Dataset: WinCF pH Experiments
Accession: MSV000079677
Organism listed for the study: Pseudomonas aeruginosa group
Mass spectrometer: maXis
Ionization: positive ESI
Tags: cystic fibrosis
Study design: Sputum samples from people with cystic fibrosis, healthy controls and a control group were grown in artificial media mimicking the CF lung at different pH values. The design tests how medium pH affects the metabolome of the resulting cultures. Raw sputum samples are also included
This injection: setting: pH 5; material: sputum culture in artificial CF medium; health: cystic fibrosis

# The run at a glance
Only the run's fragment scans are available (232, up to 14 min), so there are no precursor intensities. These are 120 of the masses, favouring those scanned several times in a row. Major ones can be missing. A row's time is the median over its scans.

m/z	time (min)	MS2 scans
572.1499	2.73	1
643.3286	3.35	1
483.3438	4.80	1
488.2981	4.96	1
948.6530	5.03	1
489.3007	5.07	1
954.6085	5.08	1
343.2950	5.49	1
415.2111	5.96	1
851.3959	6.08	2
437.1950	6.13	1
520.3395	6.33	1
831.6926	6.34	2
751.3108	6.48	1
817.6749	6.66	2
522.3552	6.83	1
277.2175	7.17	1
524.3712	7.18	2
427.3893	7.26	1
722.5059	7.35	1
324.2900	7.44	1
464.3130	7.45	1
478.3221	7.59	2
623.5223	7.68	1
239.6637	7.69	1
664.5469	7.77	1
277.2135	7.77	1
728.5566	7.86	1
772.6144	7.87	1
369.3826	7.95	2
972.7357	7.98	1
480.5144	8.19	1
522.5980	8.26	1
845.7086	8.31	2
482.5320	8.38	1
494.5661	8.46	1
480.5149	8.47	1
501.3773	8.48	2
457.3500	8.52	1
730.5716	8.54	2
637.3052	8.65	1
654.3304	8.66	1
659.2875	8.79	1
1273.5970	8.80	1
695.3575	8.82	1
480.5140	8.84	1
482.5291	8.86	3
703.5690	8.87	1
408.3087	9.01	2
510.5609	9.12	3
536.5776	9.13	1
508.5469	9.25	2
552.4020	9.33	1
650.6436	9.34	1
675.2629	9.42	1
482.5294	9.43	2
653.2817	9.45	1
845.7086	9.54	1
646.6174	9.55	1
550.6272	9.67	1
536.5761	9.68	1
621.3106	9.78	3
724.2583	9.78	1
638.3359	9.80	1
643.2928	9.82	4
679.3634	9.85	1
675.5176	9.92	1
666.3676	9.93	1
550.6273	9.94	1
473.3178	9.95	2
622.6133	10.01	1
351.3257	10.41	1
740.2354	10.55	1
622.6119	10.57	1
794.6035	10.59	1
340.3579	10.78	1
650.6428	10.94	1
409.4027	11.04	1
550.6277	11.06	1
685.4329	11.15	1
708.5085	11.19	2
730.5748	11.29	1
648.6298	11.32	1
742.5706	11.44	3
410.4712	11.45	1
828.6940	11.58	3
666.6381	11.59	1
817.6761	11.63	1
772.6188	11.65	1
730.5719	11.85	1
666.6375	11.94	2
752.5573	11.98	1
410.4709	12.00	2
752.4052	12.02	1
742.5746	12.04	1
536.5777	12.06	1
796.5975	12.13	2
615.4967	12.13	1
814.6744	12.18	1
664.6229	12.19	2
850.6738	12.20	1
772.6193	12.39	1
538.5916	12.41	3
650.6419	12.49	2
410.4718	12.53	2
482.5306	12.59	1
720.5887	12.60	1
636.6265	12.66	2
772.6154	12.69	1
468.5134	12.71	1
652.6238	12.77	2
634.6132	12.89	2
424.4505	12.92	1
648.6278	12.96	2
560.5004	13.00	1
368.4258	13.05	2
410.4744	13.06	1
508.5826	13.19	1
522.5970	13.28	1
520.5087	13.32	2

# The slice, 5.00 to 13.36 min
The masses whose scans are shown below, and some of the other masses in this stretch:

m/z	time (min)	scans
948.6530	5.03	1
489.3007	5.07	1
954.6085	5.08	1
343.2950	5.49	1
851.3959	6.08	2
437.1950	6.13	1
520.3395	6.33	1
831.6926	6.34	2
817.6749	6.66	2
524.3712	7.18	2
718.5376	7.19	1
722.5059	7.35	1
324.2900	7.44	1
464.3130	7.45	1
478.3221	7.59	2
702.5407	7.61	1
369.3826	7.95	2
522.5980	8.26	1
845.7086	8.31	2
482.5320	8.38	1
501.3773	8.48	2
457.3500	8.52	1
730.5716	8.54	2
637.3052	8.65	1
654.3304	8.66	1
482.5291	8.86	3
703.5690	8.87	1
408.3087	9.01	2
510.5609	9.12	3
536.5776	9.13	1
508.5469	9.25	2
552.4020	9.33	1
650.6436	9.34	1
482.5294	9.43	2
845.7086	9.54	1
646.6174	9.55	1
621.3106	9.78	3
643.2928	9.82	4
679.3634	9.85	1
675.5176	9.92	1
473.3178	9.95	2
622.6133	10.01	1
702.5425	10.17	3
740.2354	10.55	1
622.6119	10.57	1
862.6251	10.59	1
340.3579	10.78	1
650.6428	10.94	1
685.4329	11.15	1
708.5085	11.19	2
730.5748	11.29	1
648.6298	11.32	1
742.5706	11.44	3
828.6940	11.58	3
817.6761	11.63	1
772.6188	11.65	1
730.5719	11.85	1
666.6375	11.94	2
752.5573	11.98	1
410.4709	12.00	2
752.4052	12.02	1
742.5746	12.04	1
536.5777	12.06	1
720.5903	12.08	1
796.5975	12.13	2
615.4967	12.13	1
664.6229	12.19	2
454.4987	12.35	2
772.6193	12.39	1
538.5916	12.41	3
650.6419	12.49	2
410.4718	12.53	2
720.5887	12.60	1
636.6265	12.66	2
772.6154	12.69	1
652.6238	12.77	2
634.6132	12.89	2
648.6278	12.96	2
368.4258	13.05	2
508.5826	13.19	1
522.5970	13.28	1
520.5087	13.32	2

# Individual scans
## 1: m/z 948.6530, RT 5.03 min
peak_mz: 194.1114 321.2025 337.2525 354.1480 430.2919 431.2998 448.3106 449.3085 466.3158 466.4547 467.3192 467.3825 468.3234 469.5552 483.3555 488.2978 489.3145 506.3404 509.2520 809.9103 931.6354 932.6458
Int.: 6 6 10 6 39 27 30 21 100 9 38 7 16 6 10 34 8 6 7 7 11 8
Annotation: Composition C52H90N3O12+; not identified further. This ion alone may not settle the call.
Fragment ions:
  483.3555 = C30H47N2O3+
  467.3825 = C27H51N2O4+
  466.3158 = C26H44NO6+
  449.3085 = C23H45O8+
  431.2998 = C23H43O7+
  337.2525 = C24H33O+
  321.2025 = C14H29N2O6+

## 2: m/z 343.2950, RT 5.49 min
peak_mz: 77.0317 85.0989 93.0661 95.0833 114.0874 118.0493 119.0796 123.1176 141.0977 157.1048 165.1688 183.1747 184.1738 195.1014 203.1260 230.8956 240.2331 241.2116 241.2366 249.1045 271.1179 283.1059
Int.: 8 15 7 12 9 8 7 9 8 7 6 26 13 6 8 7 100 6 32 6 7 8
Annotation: Composition C19H39N2O3+; not identified further. Likely class: Carboxylic acids and derivatives.
Fragment ions:
  240.2331 = C15H30NO+
  183.1747 = C12H23O+
  123.1176 = C9H15+
  118.0493 = C4H8NO3+
  93.0661 = C2H9N2O2+

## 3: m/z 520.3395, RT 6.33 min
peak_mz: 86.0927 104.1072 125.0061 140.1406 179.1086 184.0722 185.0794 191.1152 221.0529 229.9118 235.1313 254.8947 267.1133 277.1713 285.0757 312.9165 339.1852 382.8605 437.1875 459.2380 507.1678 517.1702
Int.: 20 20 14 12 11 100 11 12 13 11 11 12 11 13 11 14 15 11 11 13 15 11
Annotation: Level 3: LPC 18:2 | C26H50NO7P | [M+H]+. The chain is known only by its carbons and double bonds.
Fragment ions:
  267.1133 = C14H20O3P+
  235.1313 = C14H19O3+
  185.0794 = C9H13O4+
  104.1072 = C5H14NO+

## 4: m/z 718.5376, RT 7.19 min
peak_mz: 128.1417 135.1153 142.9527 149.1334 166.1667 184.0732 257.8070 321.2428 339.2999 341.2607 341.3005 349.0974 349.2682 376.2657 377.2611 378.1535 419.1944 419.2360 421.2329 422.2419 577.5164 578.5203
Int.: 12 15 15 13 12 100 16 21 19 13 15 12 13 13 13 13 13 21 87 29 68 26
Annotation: Composition C39H77NO8P+; not identified further.
Fragment ions:
  577.5164 = C37H69O4+
  421.2329 = C20H38O7P+
  321.2428 = C20H33O3+
  149.1334 = C11H17+
  142.9527 = C4O4P+

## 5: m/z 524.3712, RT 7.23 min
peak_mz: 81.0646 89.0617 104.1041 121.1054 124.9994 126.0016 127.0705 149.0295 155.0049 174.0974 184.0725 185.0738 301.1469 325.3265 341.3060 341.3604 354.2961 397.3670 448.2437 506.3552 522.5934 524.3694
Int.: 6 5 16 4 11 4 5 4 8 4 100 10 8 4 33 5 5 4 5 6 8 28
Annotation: Composition C26H55NO7P+; not identified further. Likely class: Glycerophospholipids.
Fragment ions:
  524.3694 = precursor
  397.3670 = C25H49O3+
  341.3060 = C21H41O3+
  124.9994 = C2H6O4P+

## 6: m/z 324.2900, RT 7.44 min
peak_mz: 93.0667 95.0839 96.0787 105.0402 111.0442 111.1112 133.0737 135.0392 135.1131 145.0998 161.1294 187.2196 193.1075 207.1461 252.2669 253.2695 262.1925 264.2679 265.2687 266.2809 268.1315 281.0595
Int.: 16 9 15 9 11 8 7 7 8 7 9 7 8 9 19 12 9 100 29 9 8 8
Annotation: Composition C20H38NO2+; not identified further.
Fragment ions:
  264.2679 = C18H34N+ (C2H4O2 lost)
  252.2669 = C17H34N+ (C3H4O2 lost)
  111.0442 = C6H7O2+

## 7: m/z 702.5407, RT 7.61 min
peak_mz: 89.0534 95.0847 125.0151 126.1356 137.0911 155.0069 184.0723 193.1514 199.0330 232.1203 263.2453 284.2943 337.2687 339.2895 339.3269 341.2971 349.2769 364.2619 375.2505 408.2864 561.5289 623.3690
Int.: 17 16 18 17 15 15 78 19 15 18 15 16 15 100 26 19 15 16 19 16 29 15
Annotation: Ion formula probably C39H77NO7P+.
Fragment ions:
  408.2864 = C20H43NO5P+
  375.2505 = C23H35O4+
  349.2769 = C25H35N+•
  339.3269 = C22H43O2+
  339.2895 = C21H39O3+
  284.2943 = C18H38NO+
  95.0847 = C7H11+

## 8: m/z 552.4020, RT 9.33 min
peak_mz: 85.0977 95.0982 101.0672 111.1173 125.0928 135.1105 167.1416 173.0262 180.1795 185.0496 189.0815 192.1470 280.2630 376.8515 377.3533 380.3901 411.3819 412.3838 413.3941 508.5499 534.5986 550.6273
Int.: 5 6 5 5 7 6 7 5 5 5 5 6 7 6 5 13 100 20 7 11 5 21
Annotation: [M+H]+ of LPE 23:0, C28H58NO7P (rule-based lipid annotation). The spectrum gives chain length, not branching or attachment site.
Fragment ions:
  411.3819 = C26H51O3+
  380.3901 = C25H50NO+
  280.2630 = C18H34NO+
  111.1173 = C8H15+

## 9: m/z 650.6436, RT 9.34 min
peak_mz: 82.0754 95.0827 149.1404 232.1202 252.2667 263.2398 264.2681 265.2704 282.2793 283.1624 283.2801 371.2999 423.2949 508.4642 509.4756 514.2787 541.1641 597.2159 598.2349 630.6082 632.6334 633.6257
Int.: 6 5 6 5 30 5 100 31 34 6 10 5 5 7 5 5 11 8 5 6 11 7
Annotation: Level 3: Cer 18:1;O2/24:0 | C42H83NO3 | [M+H]+. Double-bond positions are not determined.
Fragment ions:
  632.6334 = C42H82NO2+ (H2O lost)
  282.2793 = C18H36NO+
  264.2681 = C18H34N+
  252.2667 = C17H34N+

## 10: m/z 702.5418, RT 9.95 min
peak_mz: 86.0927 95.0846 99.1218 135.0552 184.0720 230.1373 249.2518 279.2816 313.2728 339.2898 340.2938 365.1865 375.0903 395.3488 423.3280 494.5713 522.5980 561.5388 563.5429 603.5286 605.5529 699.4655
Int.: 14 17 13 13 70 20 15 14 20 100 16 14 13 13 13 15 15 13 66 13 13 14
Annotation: Ion formula probably C39H77NO7P+.
Fragment ions:
  605.5529 = C39H73O4+ (H4NO3P lost)
  563.5429 = C37H71O3+
  522.5980 = C36H76N+
  395.3488 = C25H47O3+
  365.1865 = C20H30O4P+
  339.2898 = C21H39O3+
  313.2728 = C19H37O3+
  230.1373 = C11H20NO4+
  95.0846 = C7H11+

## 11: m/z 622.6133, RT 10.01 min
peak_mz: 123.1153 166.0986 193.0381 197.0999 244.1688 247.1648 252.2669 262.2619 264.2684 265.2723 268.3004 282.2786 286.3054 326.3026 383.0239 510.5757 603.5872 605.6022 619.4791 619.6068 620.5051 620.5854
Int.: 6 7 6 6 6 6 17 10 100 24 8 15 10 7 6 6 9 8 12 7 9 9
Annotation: Cer 18:1;O2/22:0, C40H79NO3, [M+H]+; ceramide by its class-specific fragments. Double-bond positions are not determined.
Fragment ions:
  282.2786 = C18H36NO+
  268.3004 = C18H38N+
  264.2684 = C18H34N+
  252.2669 = C17H34N+

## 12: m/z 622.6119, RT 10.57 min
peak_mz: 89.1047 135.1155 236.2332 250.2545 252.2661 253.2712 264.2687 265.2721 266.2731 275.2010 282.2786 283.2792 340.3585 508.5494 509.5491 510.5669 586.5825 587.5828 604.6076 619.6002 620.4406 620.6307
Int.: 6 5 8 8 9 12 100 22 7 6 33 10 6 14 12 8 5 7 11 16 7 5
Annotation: Cer 18:1;O2/22:0, C40H79NO3, [M+H]+; ceramide by its class-specific fragments.
Fragment ions:
  340.3585 = C22H46NO+
  282.2786 = C18H36NO+
  264.2687 = C18H34N+

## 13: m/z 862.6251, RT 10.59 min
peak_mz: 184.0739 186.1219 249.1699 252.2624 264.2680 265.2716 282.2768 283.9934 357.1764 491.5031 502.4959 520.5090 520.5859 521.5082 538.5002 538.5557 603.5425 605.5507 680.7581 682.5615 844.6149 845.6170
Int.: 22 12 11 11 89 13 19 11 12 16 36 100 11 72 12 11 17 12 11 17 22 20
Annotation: C46H88NO13+; most likely C46H87NO13 as [M+H]+. No structure assigned. Likely class: Sphingolipids.
Fragment ions:
  845.6170 = C46H87NO12+•
  844.6149 = C46H86NO12+ (H2O lost)
  682.5615 = C40H76NO7+
  605.5507 = C39H73O4+
  538.5557 = C35H72NO2+
  520.5090 = C34H66NO2+
  502.4959 = C34H64NO+
  357.1764 = C14H29O10+
  264.2680 = C18H34N+
  249.1699 = C12H25O5+

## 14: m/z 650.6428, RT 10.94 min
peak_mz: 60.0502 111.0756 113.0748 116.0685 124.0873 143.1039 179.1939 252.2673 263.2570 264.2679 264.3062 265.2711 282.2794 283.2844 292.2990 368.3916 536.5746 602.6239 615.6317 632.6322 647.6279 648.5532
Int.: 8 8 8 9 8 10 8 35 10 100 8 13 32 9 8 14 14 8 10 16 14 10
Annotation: Cer 18:1;O2/24:0, C42H83NO3, [M+H]+; ceramide by its class-specific fragments. Double-bond positions are not determined.
Fragment ions:
  632.6322 = C42H82NO2+ (H2O lost)
  602.6239 = C41H80NO+ (CH4O2 lost)
  536.5746 = C36H74NO+
  292.2990 = C20H38N+
  282.2794 = C18H36NO+
  264.2679 = C18H34N+
  252.2673 = C17H34N+

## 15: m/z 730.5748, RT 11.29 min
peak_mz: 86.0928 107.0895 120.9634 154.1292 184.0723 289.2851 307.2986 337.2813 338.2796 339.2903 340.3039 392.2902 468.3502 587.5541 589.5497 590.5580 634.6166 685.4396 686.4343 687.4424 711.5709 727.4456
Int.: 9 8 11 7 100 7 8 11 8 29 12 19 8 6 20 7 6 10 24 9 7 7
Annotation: Composition C41H81NO7P+; not identified further. Likely class: Glycerophospholipids.
Fragment ions:
  634.6166 = C41H80NO3+ (HO4P lost)
  587.5541 = C36H76O3P+
  392.2902 = C20H43NO4P+
  339.2903 = C21H39O3+
  338.2796 = C17H41NO3P+
  307.2986 = C21H39O+

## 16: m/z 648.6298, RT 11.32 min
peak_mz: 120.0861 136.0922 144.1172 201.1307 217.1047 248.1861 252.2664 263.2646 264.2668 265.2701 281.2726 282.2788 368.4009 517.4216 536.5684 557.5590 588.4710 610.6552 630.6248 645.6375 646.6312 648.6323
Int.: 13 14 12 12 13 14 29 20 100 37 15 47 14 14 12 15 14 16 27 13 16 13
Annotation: Cer 18:1;O2/24:1, C42H81NO3, [M+H]+; ceramide by its class-specific fragments. Double-bond positions are not determined.
Fragment ions:
  648.6323 = precursor
  282.2788 = C18H36NO+
  264.2668 = C18H34N+

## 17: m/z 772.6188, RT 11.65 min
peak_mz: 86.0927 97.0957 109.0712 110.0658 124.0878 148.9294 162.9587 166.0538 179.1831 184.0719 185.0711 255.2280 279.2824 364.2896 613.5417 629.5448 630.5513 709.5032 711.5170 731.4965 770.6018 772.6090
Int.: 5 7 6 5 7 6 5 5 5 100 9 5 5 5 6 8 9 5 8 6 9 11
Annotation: Level 3: PC O-36:2 | C44H86NO7P | [M+H]+.

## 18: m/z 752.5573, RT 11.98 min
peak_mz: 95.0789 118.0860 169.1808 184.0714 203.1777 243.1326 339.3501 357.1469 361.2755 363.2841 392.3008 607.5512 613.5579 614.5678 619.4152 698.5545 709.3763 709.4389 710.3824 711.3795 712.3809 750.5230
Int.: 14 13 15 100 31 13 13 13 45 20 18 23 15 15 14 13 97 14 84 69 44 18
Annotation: Ion formula probably C43H79NO7P+. This scan alone may not settle the call.

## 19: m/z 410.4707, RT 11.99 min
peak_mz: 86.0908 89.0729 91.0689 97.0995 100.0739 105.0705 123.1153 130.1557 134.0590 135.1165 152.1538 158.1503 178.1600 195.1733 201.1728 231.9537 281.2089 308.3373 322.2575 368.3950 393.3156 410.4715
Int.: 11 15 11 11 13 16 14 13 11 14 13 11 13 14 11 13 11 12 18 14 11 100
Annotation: Ion formula probably C28H60N+. This scan alone may not settle the call. Much of the strong signal is not assigned to this ion.

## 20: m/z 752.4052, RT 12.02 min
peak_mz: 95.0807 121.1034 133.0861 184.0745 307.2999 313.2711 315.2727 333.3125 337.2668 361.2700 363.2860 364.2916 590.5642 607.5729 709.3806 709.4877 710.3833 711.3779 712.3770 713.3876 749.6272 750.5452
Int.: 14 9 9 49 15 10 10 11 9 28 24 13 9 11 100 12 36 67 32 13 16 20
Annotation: Low-mass fragments fit 133.0861 C6H13O3+. No formula scored well. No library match.

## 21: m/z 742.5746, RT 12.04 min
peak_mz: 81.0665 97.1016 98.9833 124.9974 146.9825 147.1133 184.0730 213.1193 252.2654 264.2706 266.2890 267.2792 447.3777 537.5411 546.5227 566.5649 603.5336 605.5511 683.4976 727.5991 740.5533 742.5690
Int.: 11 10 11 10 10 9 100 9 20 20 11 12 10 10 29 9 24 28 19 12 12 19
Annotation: Ion formula probably C40H82NNaO7P+. This ion alone may not settle the call.
Fragment ions:
  742.5690 = precursor
  683.4976 = C37H73NaO7P+ (C3H9N lost)
  537.5411 = C39H69+
  447.3777 = C27H52NaO3+
  146.9825 = C2H5NaO4P+
  97.1016 = C7H13+

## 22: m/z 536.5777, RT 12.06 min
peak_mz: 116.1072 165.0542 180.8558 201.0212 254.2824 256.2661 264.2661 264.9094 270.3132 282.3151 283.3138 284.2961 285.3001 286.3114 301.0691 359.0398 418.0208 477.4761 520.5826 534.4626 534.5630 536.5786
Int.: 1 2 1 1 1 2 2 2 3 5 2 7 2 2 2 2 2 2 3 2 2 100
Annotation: Ion formula probably C36H74NO+.

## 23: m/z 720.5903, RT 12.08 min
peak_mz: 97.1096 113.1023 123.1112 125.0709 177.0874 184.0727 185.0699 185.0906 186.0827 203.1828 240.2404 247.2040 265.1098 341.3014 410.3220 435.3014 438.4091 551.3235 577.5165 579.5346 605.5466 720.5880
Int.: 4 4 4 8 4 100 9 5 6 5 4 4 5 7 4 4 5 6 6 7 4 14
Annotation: Lipid: PC O-32:0 (C40H82NO7P, [M+H]+).
Fragment ions:
  720.5880 = precursor
  605.5466 = C39H73O4+
  579.5346 = C37H71O4+
  577.5165 = C37H69O4+
  247.2040 = C17H27O+

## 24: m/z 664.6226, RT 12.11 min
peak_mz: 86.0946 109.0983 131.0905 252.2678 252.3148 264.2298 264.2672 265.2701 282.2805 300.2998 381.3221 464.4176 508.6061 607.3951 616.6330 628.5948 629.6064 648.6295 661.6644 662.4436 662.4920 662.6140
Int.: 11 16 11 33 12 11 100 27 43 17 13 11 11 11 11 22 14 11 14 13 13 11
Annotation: Probably Cer 42:2;O3, C42H81NO4, as [M+H]+.

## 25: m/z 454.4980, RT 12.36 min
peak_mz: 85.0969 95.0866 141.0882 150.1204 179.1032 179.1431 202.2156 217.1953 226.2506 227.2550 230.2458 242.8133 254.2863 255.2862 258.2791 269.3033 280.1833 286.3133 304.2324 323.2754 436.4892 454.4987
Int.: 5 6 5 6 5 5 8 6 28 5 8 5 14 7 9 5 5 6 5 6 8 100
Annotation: Composition C30H64NO+; not identified further. This scan alone may not settle the call.

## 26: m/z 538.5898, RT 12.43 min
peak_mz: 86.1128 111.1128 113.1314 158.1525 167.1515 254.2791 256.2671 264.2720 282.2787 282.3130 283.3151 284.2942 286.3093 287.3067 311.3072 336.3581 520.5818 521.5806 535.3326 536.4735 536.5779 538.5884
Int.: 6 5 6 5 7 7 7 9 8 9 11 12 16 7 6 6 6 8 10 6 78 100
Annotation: Ion formula probably C36H76NO+. This scan alone may not settle the call.

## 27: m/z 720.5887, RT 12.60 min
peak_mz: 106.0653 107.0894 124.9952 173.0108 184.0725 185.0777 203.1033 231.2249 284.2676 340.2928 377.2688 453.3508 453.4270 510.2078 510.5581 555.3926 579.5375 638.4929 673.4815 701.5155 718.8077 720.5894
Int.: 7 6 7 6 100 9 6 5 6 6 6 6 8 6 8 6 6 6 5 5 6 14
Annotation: ether phosphatidylcholine; PC O-32:0; C40H82NO7P; [M+H]+. Sum composition; the individual chains are not resolved.
Fragment ions:
  720.5894 = precursor
  579.5375 = C37H71O4+
  510.5581 = C34H72NO+
  453.4270 = C29H57O3+
  377.2688 = C23H37O4+
  106.0653 = C7H8N+

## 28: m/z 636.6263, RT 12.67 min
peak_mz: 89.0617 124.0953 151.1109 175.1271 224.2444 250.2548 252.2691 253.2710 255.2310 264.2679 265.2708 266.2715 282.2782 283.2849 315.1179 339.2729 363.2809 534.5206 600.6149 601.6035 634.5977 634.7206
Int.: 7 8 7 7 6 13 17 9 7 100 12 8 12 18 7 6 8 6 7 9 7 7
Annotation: Level 3: Cer 18:1;O2/23:0 | C41H81NO3 | [M+H]+.
Fragment ions:
  534.5206 = C35H68NO2+
  282.2782 = C18H36NO+
  264.2679 = C18H34N+
  255.2310 = C16H31O2+
  252.2691 = C17H34N+
  151.1109 = C10H15O+

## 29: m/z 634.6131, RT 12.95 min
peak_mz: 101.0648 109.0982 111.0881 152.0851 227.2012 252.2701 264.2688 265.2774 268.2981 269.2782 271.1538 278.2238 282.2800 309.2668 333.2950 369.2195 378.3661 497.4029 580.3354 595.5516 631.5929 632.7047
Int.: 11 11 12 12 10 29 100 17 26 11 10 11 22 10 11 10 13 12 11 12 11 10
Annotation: The fragments point to ceramide: Cer 18:1;O2/23:1, C41H79NO3, [M+H]+.
Fragment ions:
  282.2800 = C18H36NO+
  278.2238 = C18H30O2+•
  268.2981 = C18H38N+
  264.2688 = C18H34N+
  227.2012 = C14H27O2+

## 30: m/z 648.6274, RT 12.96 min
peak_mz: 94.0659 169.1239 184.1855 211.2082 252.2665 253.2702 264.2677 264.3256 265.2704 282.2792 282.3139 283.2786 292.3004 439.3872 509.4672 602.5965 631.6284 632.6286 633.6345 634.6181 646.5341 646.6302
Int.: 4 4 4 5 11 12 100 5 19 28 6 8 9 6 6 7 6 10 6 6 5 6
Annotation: Fragments are those of a ceramide. Mass fits Cer 18:1;O2/24:1, C42H81NO3, as [M+H]+. Double-bond positions are not determined.
Fragment ions:
  292.3004 = C20H38N+
  282.3139 = C19H40N+
  282.2792 = C18H36NO+
  264.2677 = C18H34N+
  94.0659 = C6H8N+

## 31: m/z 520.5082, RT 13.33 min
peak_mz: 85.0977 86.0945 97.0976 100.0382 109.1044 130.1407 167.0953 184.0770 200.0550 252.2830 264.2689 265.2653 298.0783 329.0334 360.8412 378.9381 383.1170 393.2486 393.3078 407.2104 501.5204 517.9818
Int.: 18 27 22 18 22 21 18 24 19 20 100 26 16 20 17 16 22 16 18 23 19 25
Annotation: Lipid: Cer 18:1;O2/16:0 (C34H67NO3, [M+H-H2O]+). Double-bond positions are not determined.
Fragment ions:
  264.2689 = C18H34N+
  100.0382 = C4H6NO2+

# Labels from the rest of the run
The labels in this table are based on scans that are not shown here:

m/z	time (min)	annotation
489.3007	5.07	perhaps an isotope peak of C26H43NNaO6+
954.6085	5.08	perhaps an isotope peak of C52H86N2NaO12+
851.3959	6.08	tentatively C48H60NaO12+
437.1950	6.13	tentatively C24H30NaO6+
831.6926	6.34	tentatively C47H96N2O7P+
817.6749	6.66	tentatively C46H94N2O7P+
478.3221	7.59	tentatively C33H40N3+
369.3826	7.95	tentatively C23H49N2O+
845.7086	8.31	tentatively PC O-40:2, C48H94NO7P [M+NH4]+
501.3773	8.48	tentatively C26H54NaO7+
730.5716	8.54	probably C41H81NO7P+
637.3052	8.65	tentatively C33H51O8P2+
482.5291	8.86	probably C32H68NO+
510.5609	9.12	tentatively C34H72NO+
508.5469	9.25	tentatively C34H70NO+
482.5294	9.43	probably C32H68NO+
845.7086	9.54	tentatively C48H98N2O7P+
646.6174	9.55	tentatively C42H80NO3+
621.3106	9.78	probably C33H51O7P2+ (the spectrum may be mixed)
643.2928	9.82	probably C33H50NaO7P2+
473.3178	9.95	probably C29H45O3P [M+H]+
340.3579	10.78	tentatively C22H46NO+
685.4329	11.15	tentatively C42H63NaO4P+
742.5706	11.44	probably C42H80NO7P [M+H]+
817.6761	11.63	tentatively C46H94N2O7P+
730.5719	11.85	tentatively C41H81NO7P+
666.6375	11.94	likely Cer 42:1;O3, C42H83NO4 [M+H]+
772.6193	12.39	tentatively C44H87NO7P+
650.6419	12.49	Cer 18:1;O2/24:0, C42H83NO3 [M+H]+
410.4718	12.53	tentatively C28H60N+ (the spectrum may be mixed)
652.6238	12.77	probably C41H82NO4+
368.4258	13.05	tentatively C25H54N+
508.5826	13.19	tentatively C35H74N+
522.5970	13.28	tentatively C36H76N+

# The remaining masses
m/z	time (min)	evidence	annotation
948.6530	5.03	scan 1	probably C52H90N3O12+
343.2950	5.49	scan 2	C19H39N2O3+
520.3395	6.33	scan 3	LPC 18:2, C26H50NO7P [M+H]+
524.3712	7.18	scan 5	C26H55NO7P+
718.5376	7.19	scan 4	C39H77NO8P+
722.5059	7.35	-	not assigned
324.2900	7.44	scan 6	C20H38NO2+
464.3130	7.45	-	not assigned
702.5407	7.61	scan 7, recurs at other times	tentatively C39H77NO7P+ (perhaps background, or a peak's tail)
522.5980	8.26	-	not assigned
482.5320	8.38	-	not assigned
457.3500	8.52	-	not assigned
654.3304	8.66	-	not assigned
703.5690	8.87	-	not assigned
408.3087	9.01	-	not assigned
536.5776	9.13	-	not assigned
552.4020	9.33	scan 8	LPE 23:0, C28H58NO7P [M+H]+
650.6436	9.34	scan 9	Cer 18:1;O2/24:0, C42H83NO3 [M+H]+
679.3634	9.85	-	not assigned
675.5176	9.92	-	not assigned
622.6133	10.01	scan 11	Cer 18:1;O2/22:0, C40H79NO3 [M+H]+
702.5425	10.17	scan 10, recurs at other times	tentatively C39H77NO7P+ (perhaps background, or a peak's tail)
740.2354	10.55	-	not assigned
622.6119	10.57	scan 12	Cer 18:1;O2/22:0, C40H79NO3 [M+H]+
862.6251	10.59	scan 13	probably C46H87NO13 [M+H]+
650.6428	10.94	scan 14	Cer 18:1;O2/24:0, C42H83NO3 [M+H]+
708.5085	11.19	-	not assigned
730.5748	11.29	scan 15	C41H81NO7P+
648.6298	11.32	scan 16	Cer 18:1;O2/24:1, C42H81NO3 [M+H]+
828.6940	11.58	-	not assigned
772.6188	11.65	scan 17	PC O-36:2, C44H86NO7P [M+H]+
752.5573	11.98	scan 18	tentatively C43H79NO7P+
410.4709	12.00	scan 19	tentatively C28H60N+ (the spectrum may be mixed)
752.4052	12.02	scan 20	not assigned
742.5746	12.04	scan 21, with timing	probably [M+Na]+ of the molecule that gives 720.5903 (PC O-32:0)
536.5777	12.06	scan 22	tentatively C36H74NO+
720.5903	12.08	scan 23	PC O-32:0, C40H82NO7P [M+H]+
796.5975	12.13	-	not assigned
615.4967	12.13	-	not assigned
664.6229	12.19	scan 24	likely Cer 42:2;O3, C42H81NO4 [M+H]+
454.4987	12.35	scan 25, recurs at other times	probably C30H64NO+ (perhaps background, or a peak's tail)
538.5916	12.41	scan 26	tentatively C36H76NO+
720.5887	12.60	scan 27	PC O-32:0, C40H82NO7P [M+H]+
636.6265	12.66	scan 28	Cer 18:1;O2/23:0, C41H81NO3 [M+H]+
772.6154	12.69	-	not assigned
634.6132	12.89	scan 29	Cer 18:1;O2/23:1, C41H79NO3 [M+H]+
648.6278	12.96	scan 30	Cer 18:1;O2/24:1, C42H81NO3 [M+H]+
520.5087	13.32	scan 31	Cer 18:1;O2/16:0, C34H67NO3 [M+H-H2O]+

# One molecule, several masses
- At 12.08 min, 2 masses probably come from one molecule, PC O-32:0 (C40H82NO7P): 720.5903 [M+H]+ and 742.5746 [M+Na]+.